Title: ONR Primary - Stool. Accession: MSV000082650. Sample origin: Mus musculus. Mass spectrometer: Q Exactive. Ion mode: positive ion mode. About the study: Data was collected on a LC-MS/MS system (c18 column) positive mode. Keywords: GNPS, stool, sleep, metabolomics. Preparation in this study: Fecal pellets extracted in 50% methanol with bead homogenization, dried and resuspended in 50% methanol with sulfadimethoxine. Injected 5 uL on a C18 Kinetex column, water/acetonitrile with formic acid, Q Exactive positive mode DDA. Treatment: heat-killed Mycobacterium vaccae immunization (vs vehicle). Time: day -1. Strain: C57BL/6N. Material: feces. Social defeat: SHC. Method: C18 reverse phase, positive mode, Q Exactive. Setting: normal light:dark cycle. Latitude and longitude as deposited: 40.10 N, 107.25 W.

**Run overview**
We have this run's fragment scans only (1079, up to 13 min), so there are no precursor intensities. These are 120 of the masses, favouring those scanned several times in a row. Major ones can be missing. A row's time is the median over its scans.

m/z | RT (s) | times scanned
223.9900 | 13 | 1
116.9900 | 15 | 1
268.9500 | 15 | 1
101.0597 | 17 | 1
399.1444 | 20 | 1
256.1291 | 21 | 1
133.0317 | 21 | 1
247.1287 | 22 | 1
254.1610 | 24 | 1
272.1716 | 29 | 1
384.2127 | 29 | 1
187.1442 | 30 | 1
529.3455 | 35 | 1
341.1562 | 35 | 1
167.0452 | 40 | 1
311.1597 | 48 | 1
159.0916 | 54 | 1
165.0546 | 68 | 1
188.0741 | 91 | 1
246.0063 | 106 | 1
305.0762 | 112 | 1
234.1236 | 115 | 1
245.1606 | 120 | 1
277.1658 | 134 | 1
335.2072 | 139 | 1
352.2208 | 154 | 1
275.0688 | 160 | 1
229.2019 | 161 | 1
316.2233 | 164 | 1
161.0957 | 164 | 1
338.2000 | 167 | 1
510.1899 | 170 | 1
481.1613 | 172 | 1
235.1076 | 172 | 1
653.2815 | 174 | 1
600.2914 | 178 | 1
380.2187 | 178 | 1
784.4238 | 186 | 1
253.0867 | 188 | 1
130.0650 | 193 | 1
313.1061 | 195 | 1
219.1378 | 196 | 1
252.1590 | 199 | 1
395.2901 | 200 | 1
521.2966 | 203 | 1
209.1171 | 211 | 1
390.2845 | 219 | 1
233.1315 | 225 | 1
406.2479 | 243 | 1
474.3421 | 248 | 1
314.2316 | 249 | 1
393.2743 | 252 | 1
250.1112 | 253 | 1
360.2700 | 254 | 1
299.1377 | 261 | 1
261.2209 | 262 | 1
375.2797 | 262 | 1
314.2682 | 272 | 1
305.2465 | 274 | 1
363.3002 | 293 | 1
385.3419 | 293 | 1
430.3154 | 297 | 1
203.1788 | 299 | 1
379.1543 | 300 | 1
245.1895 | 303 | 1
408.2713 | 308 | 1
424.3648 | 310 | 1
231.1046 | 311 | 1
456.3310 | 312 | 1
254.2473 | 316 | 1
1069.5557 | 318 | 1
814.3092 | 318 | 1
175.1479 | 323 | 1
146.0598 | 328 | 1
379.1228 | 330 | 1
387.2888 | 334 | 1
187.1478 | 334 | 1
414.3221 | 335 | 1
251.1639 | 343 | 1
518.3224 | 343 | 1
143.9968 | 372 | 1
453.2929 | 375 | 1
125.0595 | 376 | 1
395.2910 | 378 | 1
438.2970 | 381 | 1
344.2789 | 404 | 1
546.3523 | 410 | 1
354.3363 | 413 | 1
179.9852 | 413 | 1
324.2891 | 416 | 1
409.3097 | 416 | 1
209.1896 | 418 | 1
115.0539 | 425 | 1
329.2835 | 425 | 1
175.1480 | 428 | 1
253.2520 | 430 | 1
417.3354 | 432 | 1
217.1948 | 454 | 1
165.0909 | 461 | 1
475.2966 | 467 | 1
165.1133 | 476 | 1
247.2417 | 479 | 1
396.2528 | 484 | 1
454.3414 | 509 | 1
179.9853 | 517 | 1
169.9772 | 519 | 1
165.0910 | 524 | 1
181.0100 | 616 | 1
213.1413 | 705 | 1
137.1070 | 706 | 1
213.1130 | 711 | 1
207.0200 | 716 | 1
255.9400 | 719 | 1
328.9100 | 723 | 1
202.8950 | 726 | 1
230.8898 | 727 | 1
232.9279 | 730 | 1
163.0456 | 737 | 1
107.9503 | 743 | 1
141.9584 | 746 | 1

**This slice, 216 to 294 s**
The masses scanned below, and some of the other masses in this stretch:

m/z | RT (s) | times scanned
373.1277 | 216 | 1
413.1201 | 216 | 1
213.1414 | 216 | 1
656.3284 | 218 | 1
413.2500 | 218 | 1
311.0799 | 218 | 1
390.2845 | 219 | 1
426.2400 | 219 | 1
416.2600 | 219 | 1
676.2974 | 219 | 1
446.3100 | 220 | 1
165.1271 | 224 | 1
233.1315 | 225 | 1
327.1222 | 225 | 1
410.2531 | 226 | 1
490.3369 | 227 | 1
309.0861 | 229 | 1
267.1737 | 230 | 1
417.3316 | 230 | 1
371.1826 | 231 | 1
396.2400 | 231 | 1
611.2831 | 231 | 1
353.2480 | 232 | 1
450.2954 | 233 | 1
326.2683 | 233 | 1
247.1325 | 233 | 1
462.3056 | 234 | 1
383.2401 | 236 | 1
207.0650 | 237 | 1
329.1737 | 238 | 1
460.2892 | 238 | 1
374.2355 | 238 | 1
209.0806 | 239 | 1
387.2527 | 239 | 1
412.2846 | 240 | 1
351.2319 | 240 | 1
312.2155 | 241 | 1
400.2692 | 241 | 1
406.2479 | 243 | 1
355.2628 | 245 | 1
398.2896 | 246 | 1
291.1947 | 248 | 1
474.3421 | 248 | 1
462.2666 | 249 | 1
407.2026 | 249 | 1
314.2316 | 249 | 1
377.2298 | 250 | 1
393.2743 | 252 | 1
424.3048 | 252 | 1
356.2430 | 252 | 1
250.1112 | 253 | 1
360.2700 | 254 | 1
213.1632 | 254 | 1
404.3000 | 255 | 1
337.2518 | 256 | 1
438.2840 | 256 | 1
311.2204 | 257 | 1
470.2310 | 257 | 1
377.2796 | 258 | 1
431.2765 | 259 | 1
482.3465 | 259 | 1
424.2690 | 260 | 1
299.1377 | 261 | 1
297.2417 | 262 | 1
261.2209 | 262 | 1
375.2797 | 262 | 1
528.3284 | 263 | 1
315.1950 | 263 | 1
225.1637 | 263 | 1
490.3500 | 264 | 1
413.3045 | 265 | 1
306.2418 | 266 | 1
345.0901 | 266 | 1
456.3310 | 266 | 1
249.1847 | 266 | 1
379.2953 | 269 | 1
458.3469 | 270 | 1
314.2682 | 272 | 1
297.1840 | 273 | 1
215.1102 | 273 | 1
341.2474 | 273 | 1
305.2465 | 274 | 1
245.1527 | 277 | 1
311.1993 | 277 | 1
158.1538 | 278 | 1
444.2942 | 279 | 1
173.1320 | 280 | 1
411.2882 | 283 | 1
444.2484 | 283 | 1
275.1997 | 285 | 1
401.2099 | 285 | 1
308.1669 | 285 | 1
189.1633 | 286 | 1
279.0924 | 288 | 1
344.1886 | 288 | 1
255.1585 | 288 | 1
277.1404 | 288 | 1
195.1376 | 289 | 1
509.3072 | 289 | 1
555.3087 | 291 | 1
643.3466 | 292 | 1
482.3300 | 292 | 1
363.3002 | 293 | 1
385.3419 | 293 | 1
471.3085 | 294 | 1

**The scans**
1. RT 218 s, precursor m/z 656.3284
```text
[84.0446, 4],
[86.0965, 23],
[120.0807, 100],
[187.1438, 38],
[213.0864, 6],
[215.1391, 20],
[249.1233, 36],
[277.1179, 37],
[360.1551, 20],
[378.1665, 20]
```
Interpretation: Ion C33H46N5O9+, likely [M+H]+ of C33H45N5O9; structure open. Confidence 0.98. Class: Carboxylic acids and derivatives.
Chance of each structure for C33H45N5O9 [M+H]+: CCC(C)C(NC(=O)C(NC(=O)C(CCC(=O)O)NC(=O)C(N)Cc1ccccc1)C(C)O)C(=O)NC(Cc1ccccc1)C(=O)O (in silico): 7%; CC(C)CC(NC(=O)C(NC(=O)C(CCC(=O)O)NC(=O)C(N)Cc1ccccc1)C(C)O)C(=O)NC(Cc1ccccc1)C(=O)O (in silico): 6%; none of these: 87%
Assigned peaks: m/z 378.1665 C18H24N3O6+; m/z 360.1551 C18H22N3O5+; m/z 277.1179 C14H17N2O4+; m/z 249.1233 C13H17N2O3+; m/z 215.1391 C10H19N2O3+; m/z 213.0864 C9H13N2O4+; m/z 187.1438 C9H19N2O2+; m/z 120.0807 C8H10N+; m/z 86.0965 C5H12N+; m/z 84.0446 C4H6NO+

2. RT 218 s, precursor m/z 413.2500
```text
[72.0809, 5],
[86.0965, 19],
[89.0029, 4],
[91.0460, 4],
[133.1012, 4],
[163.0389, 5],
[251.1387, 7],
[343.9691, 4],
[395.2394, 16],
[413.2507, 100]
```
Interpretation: Losses from the precursor: H2O to 395.2394. Fragments with one fitting formula: 133.1012 C10H13+, 86.0965 C5H12N+, 72.0809 C4H10N+. Possible markers: 86.0965 (leucine or isoleucine immonium).

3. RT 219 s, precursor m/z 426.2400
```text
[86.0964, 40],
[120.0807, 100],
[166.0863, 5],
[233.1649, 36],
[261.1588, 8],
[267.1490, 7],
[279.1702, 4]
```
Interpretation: Ion C24H32N3O4+, likely [M+H]+ of C24H31N3O4; structure open. Confidence 1.00.
Chance of each structure for C24H31N3O4 [M+H]+: Phe-Leu-Phe, CC(C)CC(NC(=O)C(N)Cc1ccccc1)C(=O)NC(Cc1ccccc1)C(=O)O: 25%; Leu-Phe-Phe, CC(C)CC(N)C(=O)NC(Cc1ccccc1)C(=O)NC(Cc1ccccc1)C(=O)O: 14%; Phe-Phe-Leu, CC(C)CC(NC(=O)C(Cc1ccccc1)NC(=O)C(N)Cc1ccccc1)C(=O)O: 4%; Phe-Ile-Phe, CCC(C)C(NC(=O)C(N)Cc1ccccc1)C(=O)NC(Cc1ccccc1)C(=O)O: 3%; none of these: 54%
Assigned peaks: m/z 267.1490 C17H19N2O+; m/z 261.1588 C15H21N2O2+; m/z 233.1649 C14H21N2O+; m/z 166.0863 C9H12NO2+; m/z 120.0807 C8H10N+; m/z 86.0964 C5H12N+

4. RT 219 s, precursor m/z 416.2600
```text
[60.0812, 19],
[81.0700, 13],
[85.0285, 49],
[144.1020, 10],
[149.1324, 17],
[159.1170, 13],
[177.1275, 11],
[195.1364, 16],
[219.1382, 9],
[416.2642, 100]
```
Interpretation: Fragments with one fitting formula: 159.1170 C12H15+, 149.1324 C11H17+, 144.1020 C7H14NO2+, 85.0285 C4H5O2+, 81.0700 C6H9+, 60.0812 C3H10N+. Possible markers: 85.0285 (the acylcarnitine marker).

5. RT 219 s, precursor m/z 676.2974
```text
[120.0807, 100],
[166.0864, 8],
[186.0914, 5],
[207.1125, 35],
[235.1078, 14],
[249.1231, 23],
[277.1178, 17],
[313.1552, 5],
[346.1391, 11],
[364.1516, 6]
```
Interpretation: Ion C35H42N5O9+, likely [M+H]+ of C35H41N5O9; structure open. Confidence 0.99.
Chance of each structure for C35H41N5O9 [M+H]+: NC(Cc1ccccc1)C(=O)NC(CCC(=O)O)C(=O)NC(CO)C(=O)NC(Cc1ccccc1)C(=O)NC(Cc1ccccc1)C(=O)O (in silico): 19%; NC(CO)C(=O)NC(Cc1ccccc1)C(=O)NC(CCC(=O)O)C(=O)NC(Cc1ccccc1)C(=O)NC(Cc1ccccc1)C(=O)O (in silico): 3%; none of these: 78%
Assigned peaks: m/z 346.1391 C17H20N3O5+; m/z 313.1552 C18H21N2O3+; m/z 277.1178 C14H17N2O4+; m/z 249.1231 C13H17N2O3+; m/z 235.1078 C12H15N2O3+; m/z 207.1125 C11H15N2O2+; m/z 186.0914 C12H12NO+; m/z 166.0864 C9H12NO2+; m/z 120.0807 C8H10N+

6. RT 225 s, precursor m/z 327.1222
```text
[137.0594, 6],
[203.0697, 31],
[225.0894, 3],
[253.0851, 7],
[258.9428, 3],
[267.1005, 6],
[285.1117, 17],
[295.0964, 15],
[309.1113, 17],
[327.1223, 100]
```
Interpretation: The ion is C19H19O5+. Confidence 1.00.
Assigned peaks: m/z 327.1223 precursor; m/z 309.1113 C19H17O4+ (H2O lost); m/z 295.0964 C18H15O4+ (CH4O lost); m/z 285.1117 C17H17O4+ (C2H2O lost); m/z 267.1005 C17H15O3+ (C2H4O2 lost); m/z 253.0851 C16H13O3+ (C3H6O2 lost); m/z 203.0697 C12H11O3+; m/z 137.0594 C8H9O2+

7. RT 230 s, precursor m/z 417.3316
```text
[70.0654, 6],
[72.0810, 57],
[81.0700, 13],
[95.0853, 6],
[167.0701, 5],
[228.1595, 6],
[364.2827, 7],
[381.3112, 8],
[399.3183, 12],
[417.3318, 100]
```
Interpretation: The ion is C22H45N2O5+. Confidence 0.99.
Assigned peaks: m/z 417.3318 precursor; m/z 381.3112 C22H41N2O3+ (2 H2O lost); m/z 228.1595 C12H22NO3+; m/z 167.0701 C9H11O3+; m/z 95.0853 C7H11+; m/z 81.0700 C6H9+; m/z 72.0810 C4H10N+; m/z 70.0654 C4H8N+

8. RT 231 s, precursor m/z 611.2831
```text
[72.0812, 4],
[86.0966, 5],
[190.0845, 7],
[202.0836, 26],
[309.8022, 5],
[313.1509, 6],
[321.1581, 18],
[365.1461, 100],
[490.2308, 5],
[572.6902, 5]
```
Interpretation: Ion C33H40N4NaO6+, likely [M+Na]+ of C33H40N4O6; structure open. Confidence 0.93. Class: Tetrapyrroles and derivatives.
Chance of each structure for C33H40N4O6 [M+Na]+: C=CC1=C(C)C(Cc2[nH]c(Cc3[nH]c(CC4NC(=O)C(C)=C4C=C)c(C)c3CCC(=O)O)c(CCC(=O)O)c2C)NC1=O: 46%; C=CC1=C(C)C(Cc2[nH]c(Cc3[nH]c(CC4NC(=O)C(C=C)=C4C)c(C)c3CCC(=O)O)c(CCC(=O)O)c2C)NC1=O (in silico): 4%; none of these: 50%
Assigned peaks: m/z 490.2308 C26H33N3NaO5+; m/z 321.1581 C18H22N2NaO2+; m/z 202.0836 C10H13NNaO2+; m/z 190.0845 C9H13NNaO2+; m/z 86.0966 C5H12N+; m/z 72.0812 C4H10N+

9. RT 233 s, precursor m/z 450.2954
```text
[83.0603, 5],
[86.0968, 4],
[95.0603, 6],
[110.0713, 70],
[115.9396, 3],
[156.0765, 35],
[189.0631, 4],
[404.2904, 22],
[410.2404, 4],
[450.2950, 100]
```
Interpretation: Ion C24H40N3O5+, likely [M+H]+ of C24H39N3O5; structure open. Confidence 0.75. Class: Carboxylic acids and derivatives.
Assigned peaks: m/z 450.2950 precursor; m/z 404.2904 C23H38N3O3+ (CH2O2 lost); m/z 156.0765 C6H10N3O2+; m/z 110.0713 C5H8N3+; m/z 95.0603 C5H7N2+; m/z 86.0968 C5H12N+; m/z 83.0603 C4H7N2+

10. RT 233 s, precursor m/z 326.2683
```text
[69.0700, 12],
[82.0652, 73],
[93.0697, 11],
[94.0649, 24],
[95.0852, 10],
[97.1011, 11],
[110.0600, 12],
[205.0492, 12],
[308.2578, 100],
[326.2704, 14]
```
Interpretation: The ion is C19H36NO3+. Confidence 0.99.
Assigned peaks: m/z 326.2704 precursor; m/z 308.2578 C19H34NO2+ (H2O lost); m/z 110.0600 C6H8NO+; m/z 97.1011 C7H13+; m/z 95.0852 C7H11+; m/z 94.0649 C6H8N+; m/z 93.0697 C7H9+; m/z 82.0652 C5H8N+; m/z 69.0700 C5H9+

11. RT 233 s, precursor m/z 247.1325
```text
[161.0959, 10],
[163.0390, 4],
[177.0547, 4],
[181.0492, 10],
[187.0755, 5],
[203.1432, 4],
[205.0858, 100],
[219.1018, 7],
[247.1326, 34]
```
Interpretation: The ion is C15H19O3+. Confidence 1.00.
Assigned peaks: m/z 247.1326 precursor; m/z 219.1018 C13H15O3+ (C2H4 lost); m/z 205.0858 C12H13O3+ (C3H6 lost); m/z 187.0755 C12H11O2+ (C3H8O lost); m/z 177.0547 C10H9O3+ (C5H10 lost); m/z 163.0390 C9H7O3+ (C6H12 lost); m/z 161.0959 C11H13O+ (C4H6O2 lost)

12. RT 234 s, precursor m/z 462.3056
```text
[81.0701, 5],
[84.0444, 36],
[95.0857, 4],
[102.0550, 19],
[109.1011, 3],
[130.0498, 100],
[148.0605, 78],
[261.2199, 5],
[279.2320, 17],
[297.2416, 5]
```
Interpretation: Ion C23H44NO8+, likely [M+H]+ of C23H43NO8; structure open. Confidence 0.80.
Chance of each structure for C23H43NO8 [M+H]+: O=C(O)CCC(NC(=O)CCCCCCCC(O)C(O)CCCCCCCCO)C(=O)O (in silico): 15%; none of these: 85%
Assigned peaks: m/z 297.2416 C18H33O3+; m/z 279.2320 C18H31O2+; m/z 148.0605 C5H10NO4+; m/z 130.0498 C5H8NO3+; m/z 102.0550 C4H8NO2+; m/z 95.0857 C7H11+; m/z 84.0444 C4H6NO+; m/z 81.0701 C6H9+

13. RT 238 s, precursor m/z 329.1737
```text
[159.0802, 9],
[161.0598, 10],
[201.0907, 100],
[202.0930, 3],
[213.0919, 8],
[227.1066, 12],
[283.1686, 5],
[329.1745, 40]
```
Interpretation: Ion C20H25O4+, likely [M+H]+ of C20H24O4; structure open. Confidence 0.91. Class: Prenol lipids.
Chance of each structure for C20H24O4 [M+H]+: CC1OC(=O)c2cc3c(cc21)CCC1C(C)(C(=O)O)CCCC31C: 10%; none of these: 90%
Assigned peaks: m/z 329.1745 precursor; m/z 283.1686 C19H23O2+ (CH2O2 lost); m/z 227.1066 C15H15O2+; m/z 213.0919 C14H13O2+; m/z 201.0907 C13H13O2+; m/z 161.0598 C10H9O2+; m/z 159.0802 C11H11O+

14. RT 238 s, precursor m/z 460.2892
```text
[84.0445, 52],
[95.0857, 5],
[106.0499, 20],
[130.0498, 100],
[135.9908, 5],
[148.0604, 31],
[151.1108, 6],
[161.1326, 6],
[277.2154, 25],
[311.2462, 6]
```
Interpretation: Ion C23H42NO8+, likely [M+H]+ of C23H41NO8; structure open. Confidence 0.90. Class: Carboxylic acids and derivatives.
Assigned peaks: m/z 277.2154 C18H29O2+; m/z 161.1326 C12H17+; m/z 151.1108 C10H15O+; m/z 148.0604 C5H10NO4+; m/z 130.0498 C5H8NO3+; m/z 106.0499 C3H8NO3+; m/z 95.0857 C7H11+; m/z 84.0445 C4H6NO+

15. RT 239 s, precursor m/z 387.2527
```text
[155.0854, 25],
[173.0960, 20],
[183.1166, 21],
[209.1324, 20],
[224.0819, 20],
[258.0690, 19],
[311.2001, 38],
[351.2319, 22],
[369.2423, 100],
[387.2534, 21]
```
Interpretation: The ion is C24H35O4+. Confidence 1.00.
Assigned peaks: m/z 387.2534 precursor; m/z 369.2423 C24H33O3+ (H2O lost); m/z 351.2319 C24H31O2+ (2 H2O lost); m/z 311.2001 C21H27O2+ (C3H8O2 lost); m/z 209.1324 C16H17+; m/z 183.1166 C14H15+; m/z 173.0960 C12H13O+; m/z 155.0854 C12H11+

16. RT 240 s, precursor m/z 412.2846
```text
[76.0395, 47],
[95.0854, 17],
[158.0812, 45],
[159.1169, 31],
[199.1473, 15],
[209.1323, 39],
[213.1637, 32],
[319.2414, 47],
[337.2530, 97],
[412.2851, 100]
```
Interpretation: Ion C26H38NO3+, likely [M+H-2H2O]+ of C26H41NO5; structure open. Confidence 0.86. Class: Steroids and steroid derivatives.
Assigned peaks: m/z 412.2851 precursor; m/z 337.2530 C24H33O+ (C2H5NO2 lost); m/z 319.2414 C24H31+ (C2H7NO3 lost); m/z 213.1637 C16H21+; m/z 209.1323 C16H17+; m/z 199.1473 C15H19+; m/z 159.1169 C12H15+; m/z 158.0812 C7H12NO3+; m/z 95.0854 C7H11+; m/z 76.0395 C2H6NO2+

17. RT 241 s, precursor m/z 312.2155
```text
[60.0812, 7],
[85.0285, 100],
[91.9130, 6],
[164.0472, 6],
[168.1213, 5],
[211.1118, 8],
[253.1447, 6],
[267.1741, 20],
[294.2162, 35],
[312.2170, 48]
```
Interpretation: Level 3: CAR 10:2 | C17H29NO4 | [M+H]+.
Assigned peaks: m/z 312.2170 precursor; m/z 85.0285 C4H5O2+; m/z 60.0812 C3H10N+

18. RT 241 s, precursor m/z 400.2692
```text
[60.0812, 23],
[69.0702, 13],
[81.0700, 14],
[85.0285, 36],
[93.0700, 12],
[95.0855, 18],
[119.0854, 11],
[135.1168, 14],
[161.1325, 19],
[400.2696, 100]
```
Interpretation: acylcarnitine; CAR 14:2;O2; C21H37NO6; [M+H]+.
Assigned peaks: m/z 400.2696 precursor; m/z 161.1325 C12H17+; m/z 135.1168 C10H15+; m/z 119.0854 C9H11+; m/z 95.0855 C7H11+; m/z 93.0700 C7H9+; m/z 85.0285 C4H5O2+; m/z 81.0700 C6H9+; m/z 69.0702 C5H9+; m/z 60.0812 C3H10N+

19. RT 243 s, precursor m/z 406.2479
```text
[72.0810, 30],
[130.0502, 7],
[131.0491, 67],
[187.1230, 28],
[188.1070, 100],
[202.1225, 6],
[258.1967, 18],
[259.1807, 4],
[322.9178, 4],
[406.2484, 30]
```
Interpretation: Ion C25H32N3O2+, likely [M+H]+ of C25H31N3O2; structure open. Confidence 0.97.
Chance of each structure for C25H31N3O2 [M+H]+: Maytenine, O=C(C=Cc1ccccc1)NCCCCNCCCNC(=O)C=Cc1ccccc1: 26%; NCCCCN(CCCNC(=O)C=Cc1ccccc1)C(=O)C=Cc1ccccc1 (in silico): 7%; none of these: 67%
Assigned peaks: m/z 406.2484 precursor; m/z 258.1967 C16H24N3+; m/z 202.1225 C13H16NO+; m/z 188.1070 C12H14NO+; m/z 187.1230 C12H15N2+; m/z 131.0491 C9H7O+; m/z 72.0810 C4H10N+

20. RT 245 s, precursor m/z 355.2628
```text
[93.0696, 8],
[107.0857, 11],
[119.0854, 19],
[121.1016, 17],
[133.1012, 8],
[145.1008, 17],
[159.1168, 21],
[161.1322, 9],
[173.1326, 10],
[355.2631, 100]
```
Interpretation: The ion is C24H35O2+. Confidence 1.00. Class: Steroids and steroid derivatives.
Assigned peaks: m/z 355.2631 precursor; m/z 173.1326 C13H17+; m/z 161.1322 C12H17+; m/z 159.1168 C12H15+; m/z 145.1008 C11H13+; m/z 133.1012 C10H13+; m/z 121.1016 C9H13+; m/z 119.0854 C9H11+; m/z 107.0857 C8H11+; m/z 93.0696 C7H9+

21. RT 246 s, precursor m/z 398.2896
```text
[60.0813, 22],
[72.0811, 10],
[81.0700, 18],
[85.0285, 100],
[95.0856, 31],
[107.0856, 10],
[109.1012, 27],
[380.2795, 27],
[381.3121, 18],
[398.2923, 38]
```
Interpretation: Lipid: CAR 15:2;O (C22H39NO5, [M+H]+).
Assigned peaks: m/z 398.2923 precursor; m/z 380.2795 C22H38NO4+ (H2O lost); m/z 109.1012 C8H13+; m/z 107.0856 C8H11+; m/z 95.0856 C7H11+; m/z 85.0285 C4H5O2+; m/z 81.0700 C6H9+; m/z 72.0811 C4H10N+; m/z 60.0813 C3H10N+

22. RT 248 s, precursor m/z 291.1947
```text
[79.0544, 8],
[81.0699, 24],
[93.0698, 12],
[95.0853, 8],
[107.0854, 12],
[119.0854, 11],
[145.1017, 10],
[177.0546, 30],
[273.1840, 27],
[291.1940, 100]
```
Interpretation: The ion is C18H27O3+. Confidence 0.99.
Assigned peaks: m/z 291.1940 precursor; m/z 273.1840 C18H25O2+ (H2O lost); m/z 177.0546 C10H9O3+; m/z 145.1017 C11H13+; m/z 119.0854 C9H11+; m/z 107.0854 C8H11+; m/z 95.0853 C7H11+; m/z 93.0698 C7H9+; m/z 81.0699 C6H9+; m/z 79.0544 C6H7+

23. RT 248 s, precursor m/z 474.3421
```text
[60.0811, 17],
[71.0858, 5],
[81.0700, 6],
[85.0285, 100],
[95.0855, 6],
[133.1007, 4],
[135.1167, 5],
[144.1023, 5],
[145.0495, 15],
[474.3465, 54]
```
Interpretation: Formula candidates: C25H48NO7+ 0.77. Under C25H48NO7+: fragment formulas: 145.0495 C6H9O4+, 144.1023 C7H14NO2+, 135.1167 C10H15+, 133.1007 C10H13+, 95.0855 C7H11+, 85.0285 C4H5O2+, 81.0700 C6H9+, 71.0858 C5H11+, 60.0811 C3H10N+.

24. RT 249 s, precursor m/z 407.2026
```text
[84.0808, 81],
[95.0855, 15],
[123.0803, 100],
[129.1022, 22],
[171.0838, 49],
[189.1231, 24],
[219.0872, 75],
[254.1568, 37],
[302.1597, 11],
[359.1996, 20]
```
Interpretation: Ion C18H35N2O4S2+, likely [M+H]+ of C18H34N2O4S2; structure open. Confidence 0.93. Class: Carboxylic acids and derivatives.
Chance of each structure for C18H34N2O4S2 [M+H]+: CSCCC(CCCCC(=O)NCCCCC(NC(C)=O)C(=O)O)SC (in silico): 12%; none of these: 88%
Assigned peaks: m/z 359.1996 C17H31N2O4S+ (CH4S lost); m/z 302.1597 C15H28NOS2+; m/z 254.1568 C14H24NOS+; m/z 219.0872 C10H19OS2+; m/z 189.1231 C8H17N2O3+; m/z 171.0838 C9H15OS+; m/z 129.1022 C6H13N2O+; m/z 123.0803 C8H11O+; m/z 95.0855 C7H11+; m/z 84.0808 C5H10N+

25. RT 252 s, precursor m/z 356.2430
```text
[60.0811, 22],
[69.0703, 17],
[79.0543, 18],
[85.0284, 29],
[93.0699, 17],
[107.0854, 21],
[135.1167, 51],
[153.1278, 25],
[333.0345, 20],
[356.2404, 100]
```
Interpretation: Fragments are those of a acylcarnitine. Mass fits CAR 12:2;O, C19H33NO5, as [M+H]+.
Assigned peaks: m/z 356.2404 precursor; m/z 153.1278 C10H17O+; m/z 135.1167 C10H15+; m/z 107.0854 C8H11+; m/z 93.0699 C7H9+; m/z 85.0284 C4H5O2+; m/z 79.0543 C6H7+; m/z 69.0703 C5H9+; m/z 60.0811 C3H10N+

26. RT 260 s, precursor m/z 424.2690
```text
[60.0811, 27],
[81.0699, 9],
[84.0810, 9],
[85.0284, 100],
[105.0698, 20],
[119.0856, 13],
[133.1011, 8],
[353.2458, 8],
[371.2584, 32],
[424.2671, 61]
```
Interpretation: Level 3: CAR 16:4;O2 | C23H37NO6 | [M+H]+.
Assigned peaks: m/z 424.2671 precursor; m/z 133.1011 C10H13+; m/z 119.0856 C9H11+; m/z 105.0698 C8H9+; m/z 85.0284 C4H5O2+; m/z 84.0810 C5H10N+; m/z 81.0699 C6H9+; m/z 60.0811 C3H10N+

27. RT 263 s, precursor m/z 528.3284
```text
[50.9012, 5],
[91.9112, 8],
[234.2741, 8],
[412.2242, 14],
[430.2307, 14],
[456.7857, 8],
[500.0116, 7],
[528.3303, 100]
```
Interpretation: The ion is C29H47NNaO6+. Another ion of the same compound would help confirm this.

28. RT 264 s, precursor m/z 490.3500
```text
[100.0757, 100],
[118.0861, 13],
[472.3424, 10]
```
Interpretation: Formula candidates: C29H48NO5+ 0.81. Under C29H48NO5+: peaks explained: 472.3424 C29H46NO4+, 118.0861 C5H12NO2+, 100.0757 C5H10NO+.

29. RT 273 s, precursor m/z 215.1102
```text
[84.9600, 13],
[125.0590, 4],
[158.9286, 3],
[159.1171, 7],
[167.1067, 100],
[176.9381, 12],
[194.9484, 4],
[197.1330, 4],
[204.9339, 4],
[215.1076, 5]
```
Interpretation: Losses from the precursor: CH4S to 167.1067.

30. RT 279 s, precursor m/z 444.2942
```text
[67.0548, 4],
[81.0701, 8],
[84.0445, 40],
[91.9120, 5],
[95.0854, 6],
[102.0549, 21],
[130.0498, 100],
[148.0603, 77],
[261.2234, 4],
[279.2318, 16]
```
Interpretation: Tentatively 2-(17-carboxyheptadecanoylamino)pentanedioic acid, O=C(O)CCCCCCCCCCCCCCCCC(=O)NC(CCC(=O)O)C(=O)O or a related isomer (C23H41NO7, [M+H]+). Confidence 0.52. Class: Carboxylic acids and derivatives.
Chance of each structure for C23H41NO7 [M+H]+: 2-(17-carboxyheptadecanoylamino)pentanedioic acid, O=C(O)CCCCCCCCCCCCCCCCC(=O)NC(CCC(=O)O)C(=O)O: 17%; O=C(O)CCC(NC(=O)CCCCCCCC1OC1CCCCCCCCO)C(=O)O (in silico): 5%; CCCCCCC(O)CC1OC1CCCCCCCC(=O)NC(CCC(=O)O)C(=O)O (in silico): 4%; none of these: 74%
Assigned peaks: m/z 279.2318 C18H31O2+; m/z 148.0603 C5H10NO4+; m/z 130.0498 C5H8NO3+; m/z 102.0549 C4H8NO2+; m/z 95.0854 C7H11+; m/z 84.0445 C4H6NO+; m/z 81.0701 C6H9+; m/z 67.0548 C5H7+

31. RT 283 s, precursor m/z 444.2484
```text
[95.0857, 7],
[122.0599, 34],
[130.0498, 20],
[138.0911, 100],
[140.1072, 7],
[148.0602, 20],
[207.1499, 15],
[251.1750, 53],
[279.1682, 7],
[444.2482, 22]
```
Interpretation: Formula candidates: C24H34N3O5+ 0.66. Top candidate: [M+H]+ of C24H33N3O5. Under C24H34N3O5+: peaks explained: 251.1750 C14H23N2O2+, 207.1499 C12H19N2O+, 148.0602 C5H10NO4+, 140.1072 C8H14NO+, 138.0911 C8H12NO+, 130.0498 C5H8NO3+, 122.0599 C7H8NO+, 95.0857 C7H11+.

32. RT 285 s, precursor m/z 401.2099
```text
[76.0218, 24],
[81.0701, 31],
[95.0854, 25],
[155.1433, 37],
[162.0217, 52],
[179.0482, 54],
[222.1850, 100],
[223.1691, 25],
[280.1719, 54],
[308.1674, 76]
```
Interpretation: Ion C19H33N2O5S+, likely [M+H]+ of C19H32N2O5S; structure open. Confidence 0.80. Class: Carboxylic acids and derivatives.
Assigned peaks: m/z 308.1674 C17H26NO2S+ (C2H7NO3 lost); m/z 280.1719 C16H26NOS+; m/z 223.1691 C14H23O2+; m/z 222.1850 C14H24NO+; m/z 162.0217 C5H8NO3S+; m/z 155.1433 C10H19O+; m/z 95.0854 C7H11+; m/z 81.0701 C6H9+; m/z 76.0218 C2H6NS+

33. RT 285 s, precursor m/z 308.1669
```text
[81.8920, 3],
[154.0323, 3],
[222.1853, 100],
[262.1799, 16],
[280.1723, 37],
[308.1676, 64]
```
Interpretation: Ion formula probably C17H26NO2S+. Another ion of the same compound would help confirm this. Confidence 0.56.
Assigned peaks: m/z 308.1676 precursor; m/z 280.1723 C16H26NOS+ (CO lost); m/z 262.1799 C16H24NO2+ (CH2S lost); m/z 222.1853 C14H24NO+ (C3H2OS lost)

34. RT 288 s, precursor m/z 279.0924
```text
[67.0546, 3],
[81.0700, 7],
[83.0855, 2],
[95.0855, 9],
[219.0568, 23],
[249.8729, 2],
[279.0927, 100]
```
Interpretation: The ion is C18H16OP+.

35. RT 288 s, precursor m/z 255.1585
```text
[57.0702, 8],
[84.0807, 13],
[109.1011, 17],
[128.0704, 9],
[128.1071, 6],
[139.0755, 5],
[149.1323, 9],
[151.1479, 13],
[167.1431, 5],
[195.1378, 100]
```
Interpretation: Losses from the precursor: C2H4O2 to 195.1378, C6H10O4 to 109.1011. Fragments with one fitting formula: 167.1431 C11H19O+, 151.1479 C11H19+, 149.1323 C11H17+, 109.1011 C8H13+, 84.0807 C5H10N+, 57.0702 C4H9+.

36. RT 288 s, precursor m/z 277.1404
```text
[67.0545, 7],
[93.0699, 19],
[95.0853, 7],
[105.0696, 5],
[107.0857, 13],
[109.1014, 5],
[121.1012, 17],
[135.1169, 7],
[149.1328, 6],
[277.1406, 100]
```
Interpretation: Ion C14H22NaO4+, likely [M+Na]+ of C14H22O4; structure open. Confidence 0.87.
Assigned peaks: m/z 277.1406 precursor; m/z 149.1328 C11H17+; m/z 135.1169 C10H15+; m/z 121.1012 C9H13+; m/z 109.1014 C8H13+; m/z 107.0857 C8H11+; m/z 105.0696 C8H9+; m/z 95.0853 C7H11+; m/z 93.0699 C7H9+; m/z 67.0545 C5H7+

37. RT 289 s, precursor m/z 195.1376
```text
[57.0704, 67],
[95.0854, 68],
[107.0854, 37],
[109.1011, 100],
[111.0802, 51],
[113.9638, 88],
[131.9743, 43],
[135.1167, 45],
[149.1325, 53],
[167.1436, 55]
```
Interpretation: Ion C12H19O2+, likely [M+H]+ of C12H18O2; structure open. Confidence 0.73.
Assigned peaks: m/z 167.1436 C11H19O+ (CO lost); m/z 149.1325 C11H17+ (CH2O2 lost); m/z 135.1167 C10H15+ (C2H4O2 lost); m/z 111.0802 C7H11O+ (C5H8O lost); m/z 109.1011 C8H13+ (C4H6O2 lost); m/z 107.0854 C8H11+ (C4H8O2 lost); m/z 95.0854 C7H11+; m/z 57.0704 C4H9+

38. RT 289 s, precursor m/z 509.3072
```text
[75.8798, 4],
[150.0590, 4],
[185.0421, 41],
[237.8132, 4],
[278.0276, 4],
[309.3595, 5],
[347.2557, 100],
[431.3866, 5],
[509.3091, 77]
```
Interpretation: Ion formula probably C26H46NaO8+. Confidence 0.72.
Assigned peaks: m/z 509.3091 precursor; m/z 347.2557 C20H36NaO3+; m/z 185.0421 C6H10NaO5+

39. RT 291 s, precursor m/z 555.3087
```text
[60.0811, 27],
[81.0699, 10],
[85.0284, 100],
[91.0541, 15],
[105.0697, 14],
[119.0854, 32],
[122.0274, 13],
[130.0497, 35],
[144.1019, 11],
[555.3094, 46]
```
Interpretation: Fragments with one fitting formula: 144.1019 C7H14NO2+, 130.0497 C5H8NO3+, 119.0854 C9H11+, 105.0697 C8H9+, 91.0541 C7H7+, 85.0284 C4H5O2+, 81.0699 C6H9+, 60.0811 C3H10N+. Possible markers: 91.0541 (benzyl or tropylium), 85.0284 (the acylcarnitine marker). Formula candidates: C28H47N2O7S+ 0.25.

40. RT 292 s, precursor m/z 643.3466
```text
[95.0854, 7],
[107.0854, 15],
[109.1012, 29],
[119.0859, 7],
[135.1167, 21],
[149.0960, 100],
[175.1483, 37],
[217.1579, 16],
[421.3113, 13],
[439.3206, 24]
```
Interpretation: Formula candidates: C36H51O10+ 0.78. Top candidate: [M+H]+ of C36H50O10. Under C36H51O10+: assigned product ions: 439.3206 C29H43O3+, 421.3113 C29H41O2+, 217.1579 C15H21O+, 175.1483 C13H19+, 149.0960 C10H13O+, 135.1167 C10H15+, 119.0859 C9H11+, 109.1012 C8H13+, 107.0854 C8H11+, 95.0854 C7H11+.

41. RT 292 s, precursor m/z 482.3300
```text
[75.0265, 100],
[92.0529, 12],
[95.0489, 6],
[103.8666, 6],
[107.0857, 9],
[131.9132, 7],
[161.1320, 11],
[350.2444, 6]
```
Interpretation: Ion C27H48NO4S+, likely [M+H]+ of C27H47NO4S; structure open. This scan alone may not settle the call. Confidence 0.75.
Chance of each structure for C27H47NO4S [M+H]+: CSCCNC(=O)CCC(C)C1CCC2C3C(O)C(O)C4CC(O)CCC4(C)C3CCC12C: 30%; CSCCNC(=O)CCC(C)C1CCC2C3C(O)CC4CC(O)CCC4(C)C3CC(O)C12C: 17%; none of these: 53%
Assigned peaks: m/z 161.1320 C12H17+; m/z 107.0857 C8H11+; m/z 95.0489 C6H7O+; m/z 92.0529 C3H10NS+; m/z 75.0265 C3H7S+

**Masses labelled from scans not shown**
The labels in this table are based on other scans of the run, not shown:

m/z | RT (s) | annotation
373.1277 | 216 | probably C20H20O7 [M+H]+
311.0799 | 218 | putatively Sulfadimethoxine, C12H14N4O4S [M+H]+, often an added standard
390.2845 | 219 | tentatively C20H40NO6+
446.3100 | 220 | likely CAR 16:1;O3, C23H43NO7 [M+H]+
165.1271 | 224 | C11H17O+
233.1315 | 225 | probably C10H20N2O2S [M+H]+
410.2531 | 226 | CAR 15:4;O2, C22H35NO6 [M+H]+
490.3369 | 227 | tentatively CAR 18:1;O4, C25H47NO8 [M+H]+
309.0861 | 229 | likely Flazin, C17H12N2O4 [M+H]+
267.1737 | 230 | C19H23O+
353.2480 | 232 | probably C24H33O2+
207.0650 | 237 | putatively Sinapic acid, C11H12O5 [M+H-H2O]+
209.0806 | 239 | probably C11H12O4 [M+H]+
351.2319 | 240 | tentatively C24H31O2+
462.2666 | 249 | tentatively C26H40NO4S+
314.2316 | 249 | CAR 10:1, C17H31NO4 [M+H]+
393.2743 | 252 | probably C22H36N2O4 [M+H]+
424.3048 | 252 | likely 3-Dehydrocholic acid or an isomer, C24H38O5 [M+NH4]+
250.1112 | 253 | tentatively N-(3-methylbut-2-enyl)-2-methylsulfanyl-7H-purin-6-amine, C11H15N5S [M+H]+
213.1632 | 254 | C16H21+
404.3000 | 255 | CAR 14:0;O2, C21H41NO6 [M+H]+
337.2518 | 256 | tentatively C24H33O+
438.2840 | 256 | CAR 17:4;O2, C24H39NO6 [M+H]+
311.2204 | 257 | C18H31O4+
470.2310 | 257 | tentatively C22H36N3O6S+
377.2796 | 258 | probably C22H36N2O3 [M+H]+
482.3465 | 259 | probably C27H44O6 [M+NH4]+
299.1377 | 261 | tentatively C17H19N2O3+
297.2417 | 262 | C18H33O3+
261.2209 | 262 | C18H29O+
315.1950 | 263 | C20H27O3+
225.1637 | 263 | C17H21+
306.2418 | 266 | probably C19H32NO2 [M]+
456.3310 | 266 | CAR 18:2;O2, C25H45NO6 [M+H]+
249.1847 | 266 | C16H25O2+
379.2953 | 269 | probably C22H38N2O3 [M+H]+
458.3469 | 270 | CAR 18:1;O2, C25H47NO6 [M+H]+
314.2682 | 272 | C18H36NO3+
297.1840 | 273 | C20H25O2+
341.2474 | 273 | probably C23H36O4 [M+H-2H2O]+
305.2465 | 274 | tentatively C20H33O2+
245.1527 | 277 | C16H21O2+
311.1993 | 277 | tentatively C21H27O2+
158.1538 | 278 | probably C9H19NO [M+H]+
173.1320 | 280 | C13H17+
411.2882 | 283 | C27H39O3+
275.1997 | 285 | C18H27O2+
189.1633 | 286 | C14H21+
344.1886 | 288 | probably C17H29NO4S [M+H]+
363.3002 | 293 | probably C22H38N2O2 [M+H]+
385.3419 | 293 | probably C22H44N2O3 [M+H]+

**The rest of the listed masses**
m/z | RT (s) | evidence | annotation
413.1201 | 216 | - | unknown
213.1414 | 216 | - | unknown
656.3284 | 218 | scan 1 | probably C33H45N5O9 [M+H]+
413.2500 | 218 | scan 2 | unknown
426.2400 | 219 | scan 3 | probably C24H31N3O4 [M+H]+
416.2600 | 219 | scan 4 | unknown
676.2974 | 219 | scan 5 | probably C35H41N5O9 [M+H]+
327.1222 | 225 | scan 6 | C19H19O5+
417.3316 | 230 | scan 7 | C22H45N2O5+
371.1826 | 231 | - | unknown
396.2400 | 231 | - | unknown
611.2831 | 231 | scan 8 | probably C33H40N4O6 [M+Na]+
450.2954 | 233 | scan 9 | probably C24H39N3O5 [M+H]+
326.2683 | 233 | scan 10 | C19H36NO3+
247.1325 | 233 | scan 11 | C15H19O3+
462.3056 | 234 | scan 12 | probably C23H43NO8 [M+H]+
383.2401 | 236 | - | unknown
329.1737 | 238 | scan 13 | probably C20H24O4 [M+H]+
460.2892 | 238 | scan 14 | probably C23H41NO8 [M+H]+
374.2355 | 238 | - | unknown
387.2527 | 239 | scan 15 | C24H35O4+
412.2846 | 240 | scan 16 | probably C26H41NO5 [M+H-2H2O]+
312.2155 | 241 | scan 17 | CAR 10:2, C17H29NO4 [M+H]+
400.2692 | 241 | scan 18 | CAR 14:2;O2, C21H37NO6 [M+H]+
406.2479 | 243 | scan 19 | probably C25H31N3O2 [M+H]+
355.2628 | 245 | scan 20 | C24H35O2+
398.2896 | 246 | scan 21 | CAR 15:2;O, C22H39NO5 [M+H]+
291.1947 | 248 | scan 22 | C18H27O3+
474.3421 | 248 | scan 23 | unknown
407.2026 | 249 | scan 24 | probably C18H34N2O4S2 [M+H]+
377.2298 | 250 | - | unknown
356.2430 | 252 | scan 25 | CAR 12:2;O, C19H33NO5 [M+H]+
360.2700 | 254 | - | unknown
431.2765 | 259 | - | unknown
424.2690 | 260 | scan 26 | CAR 16:4;O2, C23H37NO6 [M+H]+
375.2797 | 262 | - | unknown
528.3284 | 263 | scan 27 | probably C29H47NNaO6+
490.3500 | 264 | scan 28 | unknown
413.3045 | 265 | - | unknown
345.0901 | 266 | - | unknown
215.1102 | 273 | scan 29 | unknown
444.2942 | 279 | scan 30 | tentatively 2-(17-carboxyheptadecanoylamino)pentanedioic acid or an isomer, C23H41NO7 [M+H]+
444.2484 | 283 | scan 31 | unknown
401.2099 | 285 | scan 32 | probably C19H32N2O5S [M+H]+
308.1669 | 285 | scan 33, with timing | probably [M+H-2H2O]+ of the molecule that gives 344.1886 (C17H29NO4S)
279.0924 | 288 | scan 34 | probably C18H16OP+
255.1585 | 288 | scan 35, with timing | probably [M+H]+ of the molecule that gives 277.1404 (C14H22O4)
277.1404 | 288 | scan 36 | probably C14H22O4 [M+Na]+
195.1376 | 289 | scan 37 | probably C12H18O2 [M+H]+
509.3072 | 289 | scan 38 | tentatively C26H46NaO8+
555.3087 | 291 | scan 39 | unknown
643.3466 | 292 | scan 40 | unknown
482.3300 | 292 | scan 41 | probably C27H47NO4S [M+H]+
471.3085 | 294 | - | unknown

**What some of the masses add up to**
- At 288 s, 2 masses probably come from one molecule, C17H29NO4S: 344.1886 [M+H]+ and 308.1669 [M+H-2H2O]+.
- At 288 s, 2 masses probably come from one molecule, C14H22O4: 277.1404 [M+Na]+ and 255.1585 [M+H]+.